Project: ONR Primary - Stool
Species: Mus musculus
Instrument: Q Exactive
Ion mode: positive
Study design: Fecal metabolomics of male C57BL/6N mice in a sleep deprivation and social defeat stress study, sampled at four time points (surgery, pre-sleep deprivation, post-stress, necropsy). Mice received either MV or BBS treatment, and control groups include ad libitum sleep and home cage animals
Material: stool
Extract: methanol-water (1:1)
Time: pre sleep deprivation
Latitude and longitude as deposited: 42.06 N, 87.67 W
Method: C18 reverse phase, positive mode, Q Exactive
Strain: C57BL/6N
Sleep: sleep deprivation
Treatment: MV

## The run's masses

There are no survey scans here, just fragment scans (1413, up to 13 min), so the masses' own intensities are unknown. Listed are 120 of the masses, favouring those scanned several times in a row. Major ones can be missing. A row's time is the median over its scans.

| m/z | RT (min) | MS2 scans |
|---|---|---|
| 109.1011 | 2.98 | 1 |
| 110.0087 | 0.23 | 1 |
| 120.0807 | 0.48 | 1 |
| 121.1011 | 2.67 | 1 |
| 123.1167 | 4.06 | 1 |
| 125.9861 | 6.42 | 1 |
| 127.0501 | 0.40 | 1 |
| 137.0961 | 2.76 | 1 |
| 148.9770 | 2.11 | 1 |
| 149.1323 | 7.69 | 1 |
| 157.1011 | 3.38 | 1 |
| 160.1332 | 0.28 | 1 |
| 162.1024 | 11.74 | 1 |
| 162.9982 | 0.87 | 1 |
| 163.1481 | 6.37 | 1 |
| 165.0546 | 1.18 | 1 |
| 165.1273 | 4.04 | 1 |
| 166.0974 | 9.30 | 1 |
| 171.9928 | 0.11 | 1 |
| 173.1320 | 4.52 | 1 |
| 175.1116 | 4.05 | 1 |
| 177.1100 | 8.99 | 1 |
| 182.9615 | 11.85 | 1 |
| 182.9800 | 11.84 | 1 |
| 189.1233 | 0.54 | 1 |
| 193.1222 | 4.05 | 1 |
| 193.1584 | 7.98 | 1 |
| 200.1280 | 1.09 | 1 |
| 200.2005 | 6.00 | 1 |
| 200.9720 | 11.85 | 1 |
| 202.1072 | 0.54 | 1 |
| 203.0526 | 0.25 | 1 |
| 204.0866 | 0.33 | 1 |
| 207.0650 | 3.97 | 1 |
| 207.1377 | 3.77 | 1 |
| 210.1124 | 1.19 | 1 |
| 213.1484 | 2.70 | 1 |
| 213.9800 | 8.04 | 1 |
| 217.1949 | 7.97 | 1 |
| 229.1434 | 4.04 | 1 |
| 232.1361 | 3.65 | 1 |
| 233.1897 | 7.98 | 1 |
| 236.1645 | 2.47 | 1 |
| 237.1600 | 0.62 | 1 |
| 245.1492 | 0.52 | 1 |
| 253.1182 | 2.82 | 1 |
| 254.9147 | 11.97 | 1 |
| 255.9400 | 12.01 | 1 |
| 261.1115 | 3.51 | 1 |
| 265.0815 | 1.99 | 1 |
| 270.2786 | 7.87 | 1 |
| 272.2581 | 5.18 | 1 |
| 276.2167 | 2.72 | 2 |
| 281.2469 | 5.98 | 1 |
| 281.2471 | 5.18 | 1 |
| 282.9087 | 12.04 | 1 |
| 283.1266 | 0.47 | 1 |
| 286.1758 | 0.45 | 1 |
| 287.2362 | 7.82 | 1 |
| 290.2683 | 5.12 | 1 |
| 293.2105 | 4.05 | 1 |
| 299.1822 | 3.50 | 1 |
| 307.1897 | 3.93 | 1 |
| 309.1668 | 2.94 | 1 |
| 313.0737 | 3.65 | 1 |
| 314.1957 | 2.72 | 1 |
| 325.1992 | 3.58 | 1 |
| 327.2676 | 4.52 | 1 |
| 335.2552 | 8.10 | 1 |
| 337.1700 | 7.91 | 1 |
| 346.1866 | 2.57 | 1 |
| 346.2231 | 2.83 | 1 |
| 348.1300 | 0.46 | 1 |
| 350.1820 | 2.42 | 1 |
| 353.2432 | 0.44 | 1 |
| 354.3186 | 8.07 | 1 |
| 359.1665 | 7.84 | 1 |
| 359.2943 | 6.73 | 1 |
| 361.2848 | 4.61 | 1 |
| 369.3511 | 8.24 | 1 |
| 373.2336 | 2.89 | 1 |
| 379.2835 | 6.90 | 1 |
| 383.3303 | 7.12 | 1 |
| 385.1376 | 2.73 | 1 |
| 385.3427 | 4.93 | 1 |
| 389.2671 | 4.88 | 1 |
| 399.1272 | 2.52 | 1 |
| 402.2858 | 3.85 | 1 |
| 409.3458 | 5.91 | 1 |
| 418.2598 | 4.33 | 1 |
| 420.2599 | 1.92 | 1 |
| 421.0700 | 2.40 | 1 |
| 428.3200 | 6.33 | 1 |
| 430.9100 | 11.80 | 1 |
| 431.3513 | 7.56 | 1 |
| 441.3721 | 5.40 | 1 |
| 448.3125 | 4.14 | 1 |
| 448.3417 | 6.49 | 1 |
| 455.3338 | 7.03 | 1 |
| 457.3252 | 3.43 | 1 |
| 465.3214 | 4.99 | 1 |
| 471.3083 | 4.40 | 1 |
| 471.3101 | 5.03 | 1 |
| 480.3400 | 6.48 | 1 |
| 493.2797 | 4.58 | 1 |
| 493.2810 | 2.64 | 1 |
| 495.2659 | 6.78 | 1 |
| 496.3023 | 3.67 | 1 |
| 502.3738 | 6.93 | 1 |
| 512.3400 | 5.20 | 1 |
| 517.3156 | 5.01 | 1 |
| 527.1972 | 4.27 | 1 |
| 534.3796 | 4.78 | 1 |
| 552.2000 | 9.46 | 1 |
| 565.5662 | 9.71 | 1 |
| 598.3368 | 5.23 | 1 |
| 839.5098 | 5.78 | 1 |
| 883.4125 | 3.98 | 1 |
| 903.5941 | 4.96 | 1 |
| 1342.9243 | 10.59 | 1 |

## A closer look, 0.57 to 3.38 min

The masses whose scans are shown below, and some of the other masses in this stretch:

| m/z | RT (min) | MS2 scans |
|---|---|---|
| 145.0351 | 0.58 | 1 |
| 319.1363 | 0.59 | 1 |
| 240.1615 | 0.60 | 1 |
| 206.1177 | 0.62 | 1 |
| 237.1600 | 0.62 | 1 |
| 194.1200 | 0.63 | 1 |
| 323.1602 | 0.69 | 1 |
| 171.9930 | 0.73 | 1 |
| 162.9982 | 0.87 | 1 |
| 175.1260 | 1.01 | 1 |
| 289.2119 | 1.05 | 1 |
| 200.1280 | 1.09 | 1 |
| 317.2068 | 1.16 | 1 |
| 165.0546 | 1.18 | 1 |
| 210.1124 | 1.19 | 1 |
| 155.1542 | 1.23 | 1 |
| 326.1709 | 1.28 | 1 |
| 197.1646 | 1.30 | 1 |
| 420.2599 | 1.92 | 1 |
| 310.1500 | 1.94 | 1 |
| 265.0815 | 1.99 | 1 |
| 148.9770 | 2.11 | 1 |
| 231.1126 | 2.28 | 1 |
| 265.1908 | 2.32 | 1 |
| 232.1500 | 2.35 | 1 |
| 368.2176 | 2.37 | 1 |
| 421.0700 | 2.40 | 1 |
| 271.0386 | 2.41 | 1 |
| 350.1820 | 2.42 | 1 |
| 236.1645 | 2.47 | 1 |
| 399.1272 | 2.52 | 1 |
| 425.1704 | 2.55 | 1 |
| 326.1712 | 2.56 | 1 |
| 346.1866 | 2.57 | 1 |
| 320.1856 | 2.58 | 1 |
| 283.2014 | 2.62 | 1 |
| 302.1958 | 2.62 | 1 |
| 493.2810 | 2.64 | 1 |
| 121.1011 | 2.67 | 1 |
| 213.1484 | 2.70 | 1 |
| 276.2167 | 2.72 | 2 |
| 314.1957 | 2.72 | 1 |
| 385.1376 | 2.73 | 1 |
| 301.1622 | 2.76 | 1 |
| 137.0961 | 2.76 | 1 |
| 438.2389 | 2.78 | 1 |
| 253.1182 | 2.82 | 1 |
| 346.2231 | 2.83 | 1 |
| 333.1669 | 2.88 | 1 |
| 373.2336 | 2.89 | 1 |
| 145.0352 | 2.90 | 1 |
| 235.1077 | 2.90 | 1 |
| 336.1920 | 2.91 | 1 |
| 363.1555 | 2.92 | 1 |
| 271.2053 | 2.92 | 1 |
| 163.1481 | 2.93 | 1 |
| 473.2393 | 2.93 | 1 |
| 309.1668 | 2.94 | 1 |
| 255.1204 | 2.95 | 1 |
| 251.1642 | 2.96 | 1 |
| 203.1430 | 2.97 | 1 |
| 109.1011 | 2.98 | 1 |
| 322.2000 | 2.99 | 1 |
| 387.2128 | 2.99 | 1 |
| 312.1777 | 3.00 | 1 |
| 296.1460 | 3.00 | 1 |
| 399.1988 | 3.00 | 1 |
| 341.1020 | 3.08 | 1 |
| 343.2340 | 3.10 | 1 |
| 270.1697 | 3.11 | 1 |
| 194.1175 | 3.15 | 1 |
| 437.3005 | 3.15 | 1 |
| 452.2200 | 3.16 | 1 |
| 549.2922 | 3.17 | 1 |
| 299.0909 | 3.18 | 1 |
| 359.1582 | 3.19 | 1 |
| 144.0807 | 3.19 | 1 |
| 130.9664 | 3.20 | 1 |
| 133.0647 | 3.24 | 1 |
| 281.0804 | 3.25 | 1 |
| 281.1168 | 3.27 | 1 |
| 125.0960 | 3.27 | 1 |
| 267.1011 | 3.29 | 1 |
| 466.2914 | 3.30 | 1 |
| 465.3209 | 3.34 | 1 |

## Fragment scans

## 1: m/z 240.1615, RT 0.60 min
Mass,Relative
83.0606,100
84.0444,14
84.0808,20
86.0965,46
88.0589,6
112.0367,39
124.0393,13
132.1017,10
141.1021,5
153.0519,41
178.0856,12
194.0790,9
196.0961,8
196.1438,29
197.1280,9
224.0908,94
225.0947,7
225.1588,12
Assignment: By mass alone: 86.0965 C5H12N+. Possible markers: 86.0965 (leucine or isoleucine immonium). No formula scored well. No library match.

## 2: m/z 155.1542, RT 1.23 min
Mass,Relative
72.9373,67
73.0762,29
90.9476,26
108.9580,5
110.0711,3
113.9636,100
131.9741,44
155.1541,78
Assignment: Tentative composition C9H19N2+. This spectrum alone may not be enough to confirm it. Much of the strong signal is not assigned to this ion.

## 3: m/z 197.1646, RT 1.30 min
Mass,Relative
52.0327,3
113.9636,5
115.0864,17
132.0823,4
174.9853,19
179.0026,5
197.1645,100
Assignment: Tentative composition C11H21N2O+. This ion alone may not settle the call.

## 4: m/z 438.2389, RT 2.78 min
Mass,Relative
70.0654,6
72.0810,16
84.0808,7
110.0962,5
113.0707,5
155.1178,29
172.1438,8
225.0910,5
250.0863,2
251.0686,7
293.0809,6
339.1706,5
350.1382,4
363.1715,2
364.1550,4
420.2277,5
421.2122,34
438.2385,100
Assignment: Level 3: C25H31N3O4 | [M+H]+ | Lunarine or isomer | O=C1CCC23C=CC(=O)NCCCCNCCCNC(=O)C=Cc4ccc(c2c4)OC3C1.
Peak assignments:
- m/z 438.2385 C25H32N3O4+ (precursor)
- m/z 421.2122 C25H29N2O4+
- m/z 420.2277 C25H30N3O3+
- m/z 364.1550 C22H22NO4+
- m/z 363.1715 C22H23N2O3+
- m/z 350.1382 C21H20NO4+
- m/z 339.1706 C20H23N2O3+
- m/z 293.0809 C18H13O4+
- m/z 251.0686 C14H9N3O2+•
- m/z 225.0910 C15H13O2+
- m/z 172.1438 C8H18N3O+
- m/z 155.1178 C8H15N2O+
- m/z 113.0707 C5H9N2O+
- m/z 110.0962 C7H12N+
- m/z 84.0808 C5H10N+
- m/z 72.0810 C4H10N+
- m/z 70.0654 C4H8N+

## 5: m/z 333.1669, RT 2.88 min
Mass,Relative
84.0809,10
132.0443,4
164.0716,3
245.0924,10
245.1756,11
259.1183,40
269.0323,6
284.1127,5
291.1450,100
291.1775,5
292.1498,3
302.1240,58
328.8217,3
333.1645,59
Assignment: Neutral losses: CH5N to 302.1240. By mass alone: 84.0809 C5H10N+. No formula scored well. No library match.

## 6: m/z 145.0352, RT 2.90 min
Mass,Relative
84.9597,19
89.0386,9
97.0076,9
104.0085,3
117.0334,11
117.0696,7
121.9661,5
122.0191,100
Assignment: No formula scored well. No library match.

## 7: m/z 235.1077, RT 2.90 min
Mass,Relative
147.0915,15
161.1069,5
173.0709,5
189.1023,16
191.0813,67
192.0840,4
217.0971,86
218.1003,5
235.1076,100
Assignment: Tentatively 4-(2-hydroxyethyl)-6,7-dimethyl-1H-quinoxaline-2,3-dione, Cc1cc2[nH]c(=O)c(=O)n(CCO)c2cc1C (C12H14N2O3, [M+H]+). Confidence 0.56.
Possible structures for C12H14N2O3 [M+H]+ (probability):
- 4-(2-hydroxyethyl)-6,7-dimethyl-1H-quinoxaline-2,3-dione, Cc1cc2[nH]c(=O)c(=O)n(CCO)c2cc1C: 0.56
- none of these: 0.44
Peak assignments:
- m/z 235.1076 C12H15N2O3+ (precursor)
- m/z 217.0971 C12H13N2O2+
- m/z 191.0813 C10H11N2O2+
- m/z 189.1023 C11H13N2O+
- m/z 173.0709 C10H9N2O+
- m/z 161.1069 C10H13N2+
- m/z 147.0915 C9H11N2+

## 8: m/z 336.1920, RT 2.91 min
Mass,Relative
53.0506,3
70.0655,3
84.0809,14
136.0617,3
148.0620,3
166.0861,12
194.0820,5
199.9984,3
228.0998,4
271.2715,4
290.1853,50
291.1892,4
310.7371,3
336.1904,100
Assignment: Likely formula C17H25N3O4 ([M+H]+, ion C17H26N3O4+). This scan alone may not settle the call. Confidence 0.73.
Possible structures for C17H25N3O4 [M+H]+ (probability):
- Ile-Gly-Phe, CCC(C)C(N)C(=O)NCC(=O)NC(Cc1ccccc1)C(=O)O: 0.42
- Leu-Gly-Phe, CC(C)CC(N)C(=O)NCC(=O)NC(Cc1ccccc1)C(=O)O: 0.11
- none of these: 0.47
Peak assignments:
- m/z 336.1904 C17H26N3O4+ (precursor)
- m/z 290.1853 C16H24N3O2+
- m/z 194.0820 C10H12NO3+
- m/z 166.0861 C9H12NO2+
- m/z 84.0809 C5H10N+
- m/z 70.0655 C4H8N+

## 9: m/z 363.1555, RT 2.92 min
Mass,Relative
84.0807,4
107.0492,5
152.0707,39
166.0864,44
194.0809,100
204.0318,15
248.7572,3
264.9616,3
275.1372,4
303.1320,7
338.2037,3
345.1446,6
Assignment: Tentative composition C18H23N2O6+. Confidence 0.50.
Peak assignments:
- m/z 345.1446 C18H21N2O5+
- m/z 194.0809 C10H12NO3+
- m/z 166.0864 C9H12NO2+
- m/z 152.0707 C8H10NO2+
- m/z 107.0492 C7H7O+
- m/z 84.0807 C5H10N+

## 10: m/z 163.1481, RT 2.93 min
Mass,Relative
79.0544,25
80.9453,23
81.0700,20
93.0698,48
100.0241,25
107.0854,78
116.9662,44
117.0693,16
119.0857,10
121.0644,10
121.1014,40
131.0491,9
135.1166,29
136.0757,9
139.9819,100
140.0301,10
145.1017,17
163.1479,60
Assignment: Composition C12H19+; not identified further. Confidence 0.96.
Peak assignments:
- m/z 163.1479 C12H19+ (precursor)
- m/z 135.1166 C10H15+
- m/z 121.1014 C9H13+
- m/z 119.0857 C9H11+
- m/z 107.0854 C8H11+
- m/z 93.0698 C7H9+
- m/z 81.0700 C6H9+
- m/z 79.0544 C6H7+

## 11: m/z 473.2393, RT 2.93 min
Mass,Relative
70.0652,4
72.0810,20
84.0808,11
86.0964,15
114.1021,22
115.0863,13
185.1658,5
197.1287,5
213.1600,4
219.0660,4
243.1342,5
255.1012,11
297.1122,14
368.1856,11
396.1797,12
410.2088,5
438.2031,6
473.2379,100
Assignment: Tentative composition C24H33N4O6+. This scan alone may not settle the call. Confidence 0.70.
Peak assignments:
- m/z 473.2379 C24H33N4O6+ (precursor)
- m/z 438.2031 C24H28N3O5+
- m/z 410.2088 C23H28N3O4+
- m/z 396.1797 C23H26NO5+
- m/z 368.1856 C22H26NO4+
- m/z 297.1122 C18H17O4+
- m/z 255.1012 C16H15O3+
- m/z 243.1342 C11H19N2O4+
- m/z 213.1600 C11H21N2O2+
- m/z 197.1287 C10H17N2O2+
- m/z 115.0863 C5H11N2O+
- m/z 114.1021 C5H12N3+
- m/z 86.0964 C5H12N+
- m/z 84.0808 C5H10N+
- m/z 72.0810 C4H10N+
- m/z 70.0652 C4H8N+

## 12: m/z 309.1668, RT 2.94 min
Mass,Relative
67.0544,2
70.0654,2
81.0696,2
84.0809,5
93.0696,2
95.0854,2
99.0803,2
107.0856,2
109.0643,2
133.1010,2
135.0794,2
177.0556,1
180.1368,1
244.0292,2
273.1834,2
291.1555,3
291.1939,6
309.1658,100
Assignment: Neutral losses: H2O to 291.1555. By mass alone: 133.1010 C10H13+, 107.0856 C8H11+, 99.0803 C6H11O+, 95.0854 C7H11+, 93.0696 C7H9+, 84.0809 C5H10N+, 81.0696 C6H9+, 70.0654 C4H8N+, 67.0544 C5H7+. Possible markers: 84.0809 (lysine or pipecolate immonium), 70.0654 (proline immonium). No formula scored well. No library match.

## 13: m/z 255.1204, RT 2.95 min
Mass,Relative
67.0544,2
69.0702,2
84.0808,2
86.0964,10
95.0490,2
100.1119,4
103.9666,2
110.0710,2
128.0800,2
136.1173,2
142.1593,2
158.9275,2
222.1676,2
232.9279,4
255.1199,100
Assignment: By mass alone: 110.0710 C5H8N3+, 100.1119 C6H14N+, 86.0964 C5H12N+, 84.0808 C5H10N+, 69.0702 C5H9+, 67.0544 C5H7+. Possible markers: 110.0710 (histidine immonium), 86.0964 (leucine or isoleucine immonium), 84.0808 (lysine or pipecolate immonium). No formula scored well. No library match.

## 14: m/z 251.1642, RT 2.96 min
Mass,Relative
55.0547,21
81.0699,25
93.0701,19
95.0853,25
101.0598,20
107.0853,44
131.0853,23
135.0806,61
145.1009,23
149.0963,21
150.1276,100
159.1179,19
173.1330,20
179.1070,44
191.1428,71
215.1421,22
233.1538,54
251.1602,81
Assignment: Likely formula C15H22O3 ([M+H]+, ion C15H23O3+). Confidence 0.72.
Peak assignments:
- m/z 233.1538 C15H21O2+
- m/z 215.1421 C15H19O+
- m/z 191.1428 C13H19O+
- m/z 179.1070 C11H15O2+
- m/z 173.1330 C13H17+
- m/z 149.0963 C10H13O+
- m/z 145.1009 C11H13+
- m/z 135.0806 C9H11O+
- m/z 131.0853 C10H11+
- m/z 107.0853 C8H11+
- m/z 101.0598 C5H9O2+
- m/z 95.0853 C7H11+
- m/z 93.0701 C7H9+
- m/z 81.0699 C6H9+
- m/z 55.0547 C4H7+

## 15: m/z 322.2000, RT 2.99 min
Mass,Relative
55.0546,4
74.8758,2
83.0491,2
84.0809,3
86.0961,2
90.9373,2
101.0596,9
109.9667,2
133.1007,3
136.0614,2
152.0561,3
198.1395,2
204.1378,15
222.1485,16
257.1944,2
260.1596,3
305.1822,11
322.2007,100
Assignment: Tentative composition C18H28NO4+. This scan alone may not settle the call. Confidence 0.79.
Peak assignments:
- m/z 322.2007 C18H28NO4+ (precursor)
- m/z 222.1485 C13H20NO2+
- m/z 204.1378 C13H18NO+
- m/z 198.1395 C15H18+•
- m/z 133.1007 C10H13+
- m/z 101.0596 C5H9O2+
- m/z 86.0961 C5H12N+
- m/z 84.0809 C5H10N+
- m/z 83.0491 C5H7O+
- m/z 55.0546 C4H7+

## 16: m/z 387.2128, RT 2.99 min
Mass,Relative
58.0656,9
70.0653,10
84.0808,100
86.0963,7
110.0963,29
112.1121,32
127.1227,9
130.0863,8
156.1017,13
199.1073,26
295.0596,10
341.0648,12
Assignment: By mass alone: 156.1017 C8H14NO2+, 130.0863 C6H12NO2+, 127.1227 C7H15N2+, 112.1121 C7H14N+, 110.0963 C7H12N+, 86.0963 C5H12N+, 84.0808 C5H10N+, 70.0653 C4H8N+, 58.0656 C3H8N+. Possible markers: 84.0808 (lysine or pipecolate immonium). Ranked ion formulas (unconfirmed): C18H31N2O7+ 0.29. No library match.

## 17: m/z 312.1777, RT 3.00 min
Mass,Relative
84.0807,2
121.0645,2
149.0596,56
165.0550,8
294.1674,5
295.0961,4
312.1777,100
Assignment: Tentative composition C14H27NNaO5+. This ion alone may not settle the call. Confidence 0.79.
Peak assignments:
- m/z 312.1777 C14H27NNaO5+ (precursor)
- m/z 294.1674 C14H25NNaO4+
- m/z 165.0550 C9H9O3+
- m/z 149.0596 C9H9O2+

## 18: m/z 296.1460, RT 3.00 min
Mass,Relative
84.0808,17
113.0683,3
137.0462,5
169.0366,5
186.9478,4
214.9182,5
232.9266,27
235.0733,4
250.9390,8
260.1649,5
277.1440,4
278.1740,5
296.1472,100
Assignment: Tentative composition C19H22NS+. This scan alone may not settle the call.

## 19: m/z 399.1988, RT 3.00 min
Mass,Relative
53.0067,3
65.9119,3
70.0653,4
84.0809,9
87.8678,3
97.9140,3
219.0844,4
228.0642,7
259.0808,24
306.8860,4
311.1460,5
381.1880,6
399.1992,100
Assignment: Neutral losses: H2O to 381.1880. By mass alone: 84.0809 C5H10N+, 70.0653 C4H8N+. Possible markers: 84.0809 (lysine or pipecolate immonium). No formula scored well. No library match.

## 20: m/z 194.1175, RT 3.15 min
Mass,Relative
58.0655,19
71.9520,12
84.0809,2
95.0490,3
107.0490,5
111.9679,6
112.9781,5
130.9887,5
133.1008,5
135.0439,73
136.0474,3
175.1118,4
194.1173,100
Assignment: Likely formula C11H16NO2 ([M]+, ion C11H16NO2+). Confidence 0.78.
Possible structures for C11H16NO2 [M]+ (probability):
- (4-carboxyphenyl)methyl-trimethylazanium, C[N+](C)(C)Cc1ccc(C(=O)O)cc1: 0.48
- (3-carboxyphenyl)methyl-trimethylazanium, C[N+](C)(C)Cc1cccc(C(=O)O)c1: 0.03
- none of these: 0.49
Peak assignments:
- m/z 194.1173 C11H16NO2+ (precursor)
- m/z 135.0439 C8H7O2+
- m/z 133.1008 C10H13+
- m/z 107.0490 C7H7O+
- m/z 58.0655 C3H8N+

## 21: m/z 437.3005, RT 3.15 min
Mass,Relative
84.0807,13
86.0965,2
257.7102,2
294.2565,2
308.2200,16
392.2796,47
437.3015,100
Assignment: Neutral losses: CH3NO to 392.2796. By mass alone: 84.0807 C5H10N+. Possible markers: 84.0807 (lysine or pipecolate immonium). No formula scored well. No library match.

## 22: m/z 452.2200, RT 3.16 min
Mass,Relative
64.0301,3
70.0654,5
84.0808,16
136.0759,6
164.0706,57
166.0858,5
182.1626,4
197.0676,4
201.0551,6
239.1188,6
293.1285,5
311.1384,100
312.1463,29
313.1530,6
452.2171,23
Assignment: Tentative composition C30H30NO3+. Possibly formed in the source. Much of the strong signal is not assigned to this ion.

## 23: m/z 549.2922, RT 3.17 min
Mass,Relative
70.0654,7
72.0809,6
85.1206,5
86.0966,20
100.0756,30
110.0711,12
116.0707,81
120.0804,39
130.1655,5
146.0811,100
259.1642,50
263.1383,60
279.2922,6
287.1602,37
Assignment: Tentative composition C27H41N4O8+. Confidence 0.72.
Peak assignments:
- m/z 287.1602 C13H23N2O5+
- m/z 263.1383 C14H19N2O3+
- m/z 259.1642 C12H23N2O4+
- m/z 146.0811 C6H12NO3+
- m/z 120.0804 C8H10N+
- m/z 116.0707 C5H10NO2+
- m/z 110.0711 C5H8N3+
- m/z 100.0756 C5H10NO+
- m/z 86.0966 C5H12N+
- m/z 72.0809 C4H10N+
- m/z 70.0654 C4H8N+

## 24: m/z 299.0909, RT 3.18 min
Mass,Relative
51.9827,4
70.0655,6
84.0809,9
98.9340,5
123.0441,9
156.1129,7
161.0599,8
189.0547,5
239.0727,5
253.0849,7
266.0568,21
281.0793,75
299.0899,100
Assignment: Neutral losses: H2O to 281.0793. By mass alone: 156.1129 C7H14N3O+, 123.0441 C7H7O2+, 84.0809 C5H10N+, 70.0655 C4H8N+. No formula scored well. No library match.

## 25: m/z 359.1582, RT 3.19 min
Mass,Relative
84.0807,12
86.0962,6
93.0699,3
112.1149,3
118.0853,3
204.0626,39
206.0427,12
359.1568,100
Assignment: Tentative composition C17H24N2NaO5+. Confidence 0.62.
Peak assignments:
- m/z 359.1568 C17H24N2NaO5+ (precursor)
- m/z 206.0427 C8H9NNaO4+
- m/z 204.0626 C9H11NNaO3+
- m/z 118.0853 C5H12NO2+
- m/z 93.0699 C7H9+
- m/z 86.0962 C5H12N+
- m/z 84.0807 C5H10N+

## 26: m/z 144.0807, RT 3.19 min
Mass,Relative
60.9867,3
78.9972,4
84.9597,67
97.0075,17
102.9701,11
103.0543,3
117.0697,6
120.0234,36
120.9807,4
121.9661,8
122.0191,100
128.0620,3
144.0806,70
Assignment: Composition C10H10N+; not identified further. This ion alone may not settle the call. Much of the strong signal is not assigned to this ion.

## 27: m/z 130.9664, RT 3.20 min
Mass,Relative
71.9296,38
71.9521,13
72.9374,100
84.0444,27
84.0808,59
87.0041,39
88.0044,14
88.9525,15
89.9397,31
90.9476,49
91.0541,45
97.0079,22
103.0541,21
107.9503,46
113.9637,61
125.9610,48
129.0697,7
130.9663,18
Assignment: Likely inorganic or metal-containing ion. Confidence 0.80.

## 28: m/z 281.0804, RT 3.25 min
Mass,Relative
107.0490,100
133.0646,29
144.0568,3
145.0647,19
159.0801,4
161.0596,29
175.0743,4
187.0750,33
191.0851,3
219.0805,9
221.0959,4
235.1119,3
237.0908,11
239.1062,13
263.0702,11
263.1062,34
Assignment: Composition C17H13O4+; not identified further. Confidence 0.99.
Peak assignments:
- m/z 263.0702 C17H11O3+
- m/z 237.0908 C16H13O2+
- m/z 219.0805 C16H11O+
- m/z 161.0596 C10H9O2+
- m/z 145.0647 C10H9O+
- m/z 133.0646 C9H9O+
- m/z 107.0490 C7H7O+

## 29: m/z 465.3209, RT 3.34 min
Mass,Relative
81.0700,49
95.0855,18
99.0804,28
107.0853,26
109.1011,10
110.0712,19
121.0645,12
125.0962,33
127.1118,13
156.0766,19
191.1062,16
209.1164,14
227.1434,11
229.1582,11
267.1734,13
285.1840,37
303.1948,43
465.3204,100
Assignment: Likely formula C27H44O6 ([M+H]+, ion C27H45O6+). Confidence 0.80. Likely class: Steroids and steroid derivatives.
Possible structures for C27H44O6 [M+H]+ (probability):
- CC(C)(O)CCC(O)C(C)(O)C1CCC2C3=CC(=O)C4CC(O)C(O)CC4(C)C3CCC21C: 0.14
- Ecdysone, CC(C(O)CCC(C)(C)O)C1CCC2(O)C3=CC(=O)C4CC(O)C(O)CC4(C)C3CCC12C: 0.05
- 2-Deoxy-20-hydroxyecdysone, CC(C)(O)CCC(O)C(C)(O)C1CCC2(O)C3=CC(=O)C4CC(O)CCC4(C)C3CCC12C: 0.03
- none of these: 0.78
Peak assignments:
- m/z 465.3204 C27H45O6+ (precursor)
- m/z 303.1948 C19H27O3+
- m/z 229.1582 C16H21O+
- m/z 227.1434 C16H19O+
- m/z 209.1164 C12H17O3+
- m/z 191.1062 C12H15O2+
- m/z 127.1118 C8H15O+
- m/z 125.0962 C8H13O+
- m/z 121.0645 C8H9O+
- m/z 109.1011 C8H13+
- m/z 107.0853 C8H11+
- m/z 99.0804 C6H11O+
- m/z 95.0855 C7H11+
- m/z 81.0700 C6H9+

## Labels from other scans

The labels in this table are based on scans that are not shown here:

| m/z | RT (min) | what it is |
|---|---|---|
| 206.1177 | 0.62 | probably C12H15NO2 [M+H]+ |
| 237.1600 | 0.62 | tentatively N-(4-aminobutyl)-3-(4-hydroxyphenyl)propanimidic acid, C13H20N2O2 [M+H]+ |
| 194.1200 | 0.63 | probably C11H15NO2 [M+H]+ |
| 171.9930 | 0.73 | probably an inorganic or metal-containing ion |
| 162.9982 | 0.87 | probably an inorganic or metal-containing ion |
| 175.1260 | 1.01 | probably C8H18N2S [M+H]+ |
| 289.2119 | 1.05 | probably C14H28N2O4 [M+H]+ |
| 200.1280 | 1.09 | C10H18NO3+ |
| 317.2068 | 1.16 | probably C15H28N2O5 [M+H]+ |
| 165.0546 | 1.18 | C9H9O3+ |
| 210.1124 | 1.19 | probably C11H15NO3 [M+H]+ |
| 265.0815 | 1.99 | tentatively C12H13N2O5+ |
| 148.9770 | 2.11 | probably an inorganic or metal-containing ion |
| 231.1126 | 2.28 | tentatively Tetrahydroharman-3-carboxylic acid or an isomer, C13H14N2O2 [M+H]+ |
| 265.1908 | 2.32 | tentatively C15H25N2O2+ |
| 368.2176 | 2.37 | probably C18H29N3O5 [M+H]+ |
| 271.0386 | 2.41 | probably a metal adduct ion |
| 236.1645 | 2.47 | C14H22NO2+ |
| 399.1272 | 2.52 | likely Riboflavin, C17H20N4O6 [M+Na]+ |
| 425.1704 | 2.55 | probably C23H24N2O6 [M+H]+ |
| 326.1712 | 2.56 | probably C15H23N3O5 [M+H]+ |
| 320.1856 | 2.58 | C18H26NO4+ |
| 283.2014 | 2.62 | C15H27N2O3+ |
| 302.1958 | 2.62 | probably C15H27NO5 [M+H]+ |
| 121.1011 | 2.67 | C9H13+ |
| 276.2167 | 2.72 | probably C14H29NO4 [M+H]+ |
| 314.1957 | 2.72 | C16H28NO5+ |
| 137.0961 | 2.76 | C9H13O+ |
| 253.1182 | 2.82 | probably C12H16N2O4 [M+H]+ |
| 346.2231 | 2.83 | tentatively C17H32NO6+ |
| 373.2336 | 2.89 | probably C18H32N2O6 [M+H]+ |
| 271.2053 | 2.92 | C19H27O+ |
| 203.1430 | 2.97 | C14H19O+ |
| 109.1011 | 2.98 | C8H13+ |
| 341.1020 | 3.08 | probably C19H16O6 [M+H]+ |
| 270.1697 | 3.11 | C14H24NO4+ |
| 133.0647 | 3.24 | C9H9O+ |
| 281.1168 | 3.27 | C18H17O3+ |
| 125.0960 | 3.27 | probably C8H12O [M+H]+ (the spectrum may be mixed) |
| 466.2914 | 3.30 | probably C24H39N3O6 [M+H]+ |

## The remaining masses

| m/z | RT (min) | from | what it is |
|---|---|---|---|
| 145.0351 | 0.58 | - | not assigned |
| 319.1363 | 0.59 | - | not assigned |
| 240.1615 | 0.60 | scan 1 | not assigned |
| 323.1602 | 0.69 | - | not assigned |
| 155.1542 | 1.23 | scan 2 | tentatively C9H19N2+ (the spectrum may be mixed) |
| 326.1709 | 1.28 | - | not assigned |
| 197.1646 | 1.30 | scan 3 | tentatively C11H21N2O+ |
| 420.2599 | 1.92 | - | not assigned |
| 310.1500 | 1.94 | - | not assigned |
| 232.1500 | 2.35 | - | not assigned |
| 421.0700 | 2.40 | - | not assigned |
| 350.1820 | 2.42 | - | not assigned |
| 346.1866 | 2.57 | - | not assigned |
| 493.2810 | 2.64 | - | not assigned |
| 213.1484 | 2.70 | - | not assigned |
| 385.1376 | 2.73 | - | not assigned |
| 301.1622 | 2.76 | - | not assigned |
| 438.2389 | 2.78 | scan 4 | tentatively Lunarine or an isomer, C25H31N3O4 [M+H]+ |
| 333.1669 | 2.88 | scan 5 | not assigned |
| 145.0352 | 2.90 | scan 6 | not assigned |
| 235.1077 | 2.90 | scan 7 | tentatively 4-(2-hydroxyethyl)-6,7-dimethyl-1H-quinoxaline-2,3-dione, C12H14N2O3 [M+H]+ |
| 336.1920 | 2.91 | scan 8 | probably C17H25N3O4 [M+H]+ |
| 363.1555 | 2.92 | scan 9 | tentatively C18H23N2O6+ |
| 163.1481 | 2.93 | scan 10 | C12H19+ |
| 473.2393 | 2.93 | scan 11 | tentatively C24H33N4O6+ |
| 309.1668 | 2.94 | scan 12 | not assigned |
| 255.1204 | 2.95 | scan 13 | not assigned |
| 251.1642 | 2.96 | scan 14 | probably C15H22O3 [M+H]+ |
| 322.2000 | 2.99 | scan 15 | tentatively C18H28NO4+ |
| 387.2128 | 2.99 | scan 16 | not assigned |
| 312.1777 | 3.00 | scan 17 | tentatively C14H27NNaO5+ |
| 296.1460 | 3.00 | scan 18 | tentatively C19H22NS+ |
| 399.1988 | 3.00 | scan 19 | not assigned |
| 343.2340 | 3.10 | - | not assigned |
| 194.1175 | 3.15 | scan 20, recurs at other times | probably C11H16NO2 [M]+ (perhaps background, or a peak's tail) |
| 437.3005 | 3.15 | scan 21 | not assigned |
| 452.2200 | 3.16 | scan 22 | tentatively C30H30NO3+ (the spectrum may be mixed) |
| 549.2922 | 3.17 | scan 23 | tentatively C27H41N4O8+ |
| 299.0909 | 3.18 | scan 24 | not assigned |
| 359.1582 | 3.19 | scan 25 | tentatively C17H24N2NaO5+ |
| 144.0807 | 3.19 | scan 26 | probably C10H10N+ (the spectrum may be mixed) |
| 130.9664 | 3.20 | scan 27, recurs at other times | probably an inorganic or metal-containing ion (perhaps background, or a peak's tail) |
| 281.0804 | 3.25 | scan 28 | C17H13O4+ |
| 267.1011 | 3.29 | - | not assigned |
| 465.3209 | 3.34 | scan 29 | probably C27H44O6 [M+H]+ |